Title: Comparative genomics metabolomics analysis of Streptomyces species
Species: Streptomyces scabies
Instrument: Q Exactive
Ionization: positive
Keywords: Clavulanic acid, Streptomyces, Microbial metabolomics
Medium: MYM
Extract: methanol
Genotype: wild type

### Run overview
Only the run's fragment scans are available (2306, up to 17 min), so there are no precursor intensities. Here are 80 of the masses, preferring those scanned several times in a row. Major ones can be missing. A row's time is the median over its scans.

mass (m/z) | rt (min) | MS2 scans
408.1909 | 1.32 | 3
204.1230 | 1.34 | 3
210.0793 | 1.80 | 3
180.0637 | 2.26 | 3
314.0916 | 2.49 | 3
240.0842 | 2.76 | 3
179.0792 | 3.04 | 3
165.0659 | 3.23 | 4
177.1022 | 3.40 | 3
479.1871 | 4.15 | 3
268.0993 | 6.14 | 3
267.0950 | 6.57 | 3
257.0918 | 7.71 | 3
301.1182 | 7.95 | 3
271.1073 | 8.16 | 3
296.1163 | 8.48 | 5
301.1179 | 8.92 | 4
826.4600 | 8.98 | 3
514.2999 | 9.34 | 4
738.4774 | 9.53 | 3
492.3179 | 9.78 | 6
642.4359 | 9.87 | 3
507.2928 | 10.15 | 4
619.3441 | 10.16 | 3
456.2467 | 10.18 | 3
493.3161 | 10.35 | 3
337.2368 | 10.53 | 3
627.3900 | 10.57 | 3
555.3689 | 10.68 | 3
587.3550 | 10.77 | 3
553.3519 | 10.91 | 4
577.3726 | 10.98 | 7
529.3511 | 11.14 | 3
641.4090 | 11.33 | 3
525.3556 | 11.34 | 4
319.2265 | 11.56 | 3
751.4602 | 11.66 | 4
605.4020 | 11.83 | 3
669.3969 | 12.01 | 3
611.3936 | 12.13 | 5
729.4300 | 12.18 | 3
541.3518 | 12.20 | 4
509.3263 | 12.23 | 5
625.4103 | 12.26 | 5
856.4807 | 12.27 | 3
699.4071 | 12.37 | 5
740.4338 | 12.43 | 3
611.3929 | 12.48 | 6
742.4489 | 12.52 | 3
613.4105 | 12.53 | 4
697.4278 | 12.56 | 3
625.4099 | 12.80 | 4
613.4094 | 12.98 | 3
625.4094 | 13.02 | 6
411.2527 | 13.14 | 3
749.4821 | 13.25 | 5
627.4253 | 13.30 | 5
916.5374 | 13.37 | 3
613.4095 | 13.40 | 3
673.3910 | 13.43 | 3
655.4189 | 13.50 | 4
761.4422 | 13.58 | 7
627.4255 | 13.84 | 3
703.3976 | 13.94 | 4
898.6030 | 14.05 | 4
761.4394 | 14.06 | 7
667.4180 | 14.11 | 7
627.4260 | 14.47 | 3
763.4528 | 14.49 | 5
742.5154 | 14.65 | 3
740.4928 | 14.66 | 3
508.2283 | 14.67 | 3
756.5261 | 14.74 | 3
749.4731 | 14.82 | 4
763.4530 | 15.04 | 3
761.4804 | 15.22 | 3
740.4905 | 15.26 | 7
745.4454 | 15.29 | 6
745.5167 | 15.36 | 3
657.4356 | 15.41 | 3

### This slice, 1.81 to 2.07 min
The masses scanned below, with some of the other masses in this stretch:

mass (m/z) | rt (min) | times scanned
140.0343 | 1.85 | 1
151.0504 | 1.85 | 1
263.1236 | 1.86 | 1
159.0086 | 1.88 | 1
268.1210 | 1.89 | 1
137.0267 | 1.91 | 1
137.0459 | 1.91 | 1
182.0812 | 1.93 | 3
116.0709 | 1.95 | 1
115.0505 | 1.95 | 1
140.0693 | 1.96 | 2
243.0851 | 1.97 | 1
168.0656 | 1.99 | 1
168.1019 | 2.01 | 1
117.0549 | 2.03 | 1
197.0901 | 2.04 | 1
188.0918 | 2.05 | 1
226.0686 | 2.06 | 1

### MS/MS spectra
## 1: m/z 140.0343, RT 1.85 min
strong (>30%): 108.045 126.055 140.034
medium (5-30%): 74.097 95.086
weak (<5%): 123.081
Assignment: Ion formula probably C6H6NO3+. Some main peaks are unassigned, so the spectrum may be mixed.

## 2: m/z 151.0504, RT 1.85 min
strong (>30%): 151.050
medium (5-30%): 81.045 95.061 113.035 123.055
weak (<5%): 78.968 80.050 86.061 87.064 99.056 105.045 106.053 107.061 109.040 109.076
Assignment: C7H7N2O2+; most likely C7H6N2O2 as [M+H]+. No structure assigned. Class: Azoles.
Possible structures for C7H6N2O2 [M+H]+ (probability): prop-2-ynyl 1H-imidazole-5-carboxylate, C#CCOC(=O)c1cnc[nH]1: 0.21; prop-2-ynyl 1H-imidazole-2-carboxylate, C#CCOC(=O)c1ncc[nH]1: 0.11; prop-2-ynyl 1H-pyrazole-5-carboxylate, C#CCOC(=O)c1ccn[nH]1: 0.06; other: 0.62

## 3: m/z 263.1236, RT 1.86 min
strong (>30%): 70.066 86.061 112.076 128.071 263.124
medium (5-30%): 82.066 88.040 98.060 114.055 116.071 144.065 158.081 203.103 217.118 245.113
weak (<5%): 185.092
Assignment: Assigned product ions: 158.081 C7H12NO3+, 128.071 C6H10NO2+, 112.076 C6H10NO+, 98.060 C5H8NO+, 86.061 C4H8NO+, 70.066 C4H8N+. C10H19N2O6+; most likely C10H18N2O6 as [M+H]+. No structure assigned.

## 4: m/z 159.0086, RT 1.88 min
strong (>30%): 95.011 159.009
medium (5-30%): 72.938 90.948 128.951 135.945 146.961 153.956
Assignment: Tentatively 3-methylsulfinylpropanoic acid, C[S+]([O-])CCC(=O)O (C4H8O3S, [M+Na]+). Another ion of the same compound would help confirm this.

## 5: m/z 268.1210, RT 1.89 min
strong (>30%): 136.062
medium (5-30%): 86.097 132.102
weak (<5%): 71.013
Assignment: By mass alone: 136.062 C5H6N5+, 132.102 C6H14NO2+, 86.097 C5H12N+.

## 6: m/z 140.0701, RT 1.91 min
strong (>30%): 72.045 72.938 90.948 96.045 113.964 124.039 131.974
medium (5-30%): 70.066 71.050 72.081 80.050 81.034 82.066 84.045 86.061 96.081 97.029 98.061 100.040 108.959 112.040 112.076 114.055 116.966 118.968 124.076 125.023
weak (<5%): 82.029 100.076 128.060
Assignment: Precursor loses CO2 to 96.081. Assigned product ions: 124.039 C6H6NO2+, 100.040 C4H6NO2+, 96.045 C5H6NO+, 72.045 C3H6NO+, 71.050 C4H7O+, 70.066 C4H8N+. Ion formula probably C7H10NO2+. Some main peaks are unassigned, so the spectrum may be mixed.

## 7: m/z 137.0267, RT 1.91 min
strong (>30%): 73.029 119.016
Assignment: Elutes with scan 4, and the two masses fit one molecule, C4H8O3S, as [M+Na]+ there and [M+H]+ here. Precursor loses H2O to 119.016. Assigned product ions: 119.016 C4H7O2S+, 73.029 C3H5O2+. Tentatively 3-methylsulfinylpropanoic acid, C[S+]([O-])CCC(=O)O (C4H8O3S, [M+H]+). Class: Sulfoxides.
Possible structures for C4H8O3S [M+H]+ (probability): 3-methylsulfinylpropanoic acid, C[S+]([O-])CCC(=O)O: 0.61; other: 0.39

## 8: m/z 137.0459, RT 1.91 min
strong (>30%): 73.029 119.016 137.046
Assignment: The ion is C5H5N4O+. A better scan would help confirm this. Some main peaks are unassigned, so the spectrum may be mixed.

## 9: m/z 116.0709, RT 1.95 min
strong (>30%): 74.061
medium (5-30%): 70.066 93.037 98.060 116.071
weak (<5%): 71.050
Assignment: Precursor loses C2H2O to 74.061, CH2O2 to 70.066. Likely Proline, O=C(O)C1CCCN1 (C5H9NO2, [M+H]+). A better scan would help confirm this.
Possible structures for C5H9NO2 [M+H]+ (probability): Proline, O=C(O)C1CCCN1: 0.75; other: 0.25

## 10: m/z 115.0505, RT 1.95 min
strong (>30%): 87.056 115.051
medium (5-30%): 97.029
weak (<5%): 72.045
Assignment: Precursor loses CO to 87.056. Peaks explained: 87.056 C3H7N2O+, 72.045 C3H6NO+. C4H7N2O2+; most likely C4H6N2O2 as [M+H]+. No structure assigned.

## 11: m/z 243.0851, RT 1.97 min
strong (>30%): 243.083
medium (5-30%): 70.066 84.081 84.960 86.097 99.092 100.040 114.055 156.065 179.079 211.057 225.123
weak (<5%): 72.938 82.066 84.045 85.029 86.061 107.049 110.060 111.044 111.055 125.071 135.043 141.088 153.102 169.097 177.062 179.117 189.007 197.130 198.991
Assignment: Precursor loses C5H8O4 to 111.044. By mass alone: 169.097 C8H13N2O2+, 114.055 C5H8NO2+, 100.040 C4H6NO2+, 84.081 C5H10N+, 84.045 C4H6NO+.

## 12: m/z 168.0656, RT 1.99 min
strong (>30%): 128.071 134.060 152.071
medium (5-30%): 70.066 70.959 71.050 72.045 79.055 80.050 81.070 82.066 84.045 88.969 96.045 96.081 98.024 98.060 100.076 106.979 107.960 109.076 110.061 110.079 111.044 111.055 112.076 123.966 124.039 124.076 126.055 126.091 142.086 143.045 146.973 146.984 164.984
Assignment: Precursor loses C2H2O to 126.055, CO2 to 124.076. Fragment formulas: 124.076 C7H10NO+, 110.061 C6H8NO+, 84.045 C4H6NO+. The ion is C8H10NO3+.

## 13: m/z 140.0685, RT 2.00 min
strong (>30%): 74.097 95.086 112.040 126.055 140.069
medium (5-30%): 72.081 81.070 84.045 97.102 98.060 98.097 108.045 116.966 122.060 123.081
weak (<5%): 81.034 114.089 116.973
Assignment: By mass alone: 98.060 C5H8NO+, 84.045 C4H6NO+.

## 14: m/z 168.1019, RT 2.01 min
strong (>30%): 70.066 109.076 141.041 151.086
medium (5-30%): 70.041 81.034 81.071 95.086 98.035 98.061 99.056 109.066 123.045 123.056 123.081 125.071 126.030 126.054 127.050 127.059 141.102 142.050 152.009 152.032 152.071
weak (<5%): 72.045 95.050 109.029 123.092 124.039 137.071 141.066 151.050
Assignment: Peaks explained: 123.081 C8H11O+, 109.066 C7H9O+, 98.061 C5H8NO+, 70.066 C4H8N+. The ion is C9H14NO2+. Some main peaks are unassigned, so the spectrum may be mixed.

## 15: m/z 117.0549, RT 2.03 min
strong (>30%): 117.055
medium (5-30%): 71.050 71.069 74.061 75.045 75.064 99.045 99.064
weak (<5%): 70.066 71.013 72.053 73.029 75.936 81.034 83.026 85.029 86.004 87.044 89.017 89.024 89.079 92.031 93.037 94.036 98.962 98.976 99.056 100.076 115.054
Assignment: Precursor loses H2O to 99.045, CH4O to 85.029, C2H2O to 75.045, CH2O2 to 71.050. Fragments: 99.045 C5H7O2+, 75.045 C3H7O2+, 73.029 C3H5O2+, 71.050 C4H7O+. C5H9O3+; most likely C5H8O3 as [M+H]+. No structure assigned.

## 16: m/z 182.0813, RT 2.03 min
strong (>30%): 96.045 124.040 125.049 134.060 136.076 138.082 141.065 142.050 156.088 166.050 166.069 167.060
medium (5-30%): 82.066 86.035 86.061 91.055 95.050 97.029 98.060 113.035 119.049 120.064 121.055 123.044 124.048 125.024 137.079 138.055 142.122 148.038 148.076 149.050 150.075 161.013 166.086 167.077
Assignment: Precursor loses CH2O2 to 136.076. Peaks explained: 166.050 C8H8NO3+, 142.050 C6H8NO3+, 136.076 C8H10NO+, 134.060 C8H8NO+, 124.040 C6H6NO2+, 96.045 C5H6NO+. C9H12NO3+; most likely C9H11NO3 as [M+H]+. No structure assigned. Some main peaks are unassigned, so the spectrum may be mixed.

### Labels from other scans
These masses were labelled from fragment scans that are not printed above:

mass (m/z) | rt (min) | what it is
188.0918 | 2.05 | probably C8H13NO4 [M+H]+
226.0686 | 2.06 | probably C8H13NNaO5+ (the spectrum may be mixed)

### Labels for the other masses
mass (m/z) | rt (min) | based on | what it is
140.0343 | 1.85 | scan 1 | tentatively C6H6NO3+ (the spectrum may be mixed)
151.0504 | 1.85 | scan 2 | probably C7H6N2O2 [M+H]+
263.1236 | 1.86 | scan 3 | probably C10H18N2O6 [M+H]+
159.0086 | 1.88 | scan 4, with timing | probably [M+Na]+ of the molecule that gives 137.0267 (tentatively 3-methylsulfinylpropanoic acid)
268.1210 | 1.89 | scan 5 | unlabelled
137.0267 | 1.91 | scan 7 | tentatively 3-methylsulfinylpropanoic acid, C4H8O3S [M+H]+
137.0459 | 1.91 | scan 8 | probably C5H5N4O+ (the spectrum may be mixed)
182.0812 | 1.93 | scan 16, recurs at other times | probably C9H11NO3 [M+H]+ (the spectrum may be mixed) (perhaps background, or a peak's tail)
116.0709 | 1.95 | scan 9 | likely Proline, C5H9NO2 [M+H]+
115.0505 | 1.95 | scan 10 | probably C4H6N2O2 [M+H]+
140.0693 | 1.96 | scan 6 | tentatively C7H10NO2+ (the spectrum may be mixed)
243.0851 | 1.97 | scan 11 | unlabelled
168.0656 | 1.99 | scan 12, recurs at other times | probably C8H10NO3+ (perhaps background, or a peak's tail)
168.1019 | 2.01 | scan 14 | probably C9H14NO2+ (the spectrum may be mixed)
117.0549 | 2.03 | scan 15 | probably C5H8O3 [M+H]+
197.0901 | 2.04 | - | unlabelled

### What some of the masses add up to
- At 1.91 min, 2 masses probably come from one molecule, tentatively 3-methylsulfinylpropanoic acid (C4H8O3S): 137.0267 [M+H]+ and 159.0086 [M+Na]+.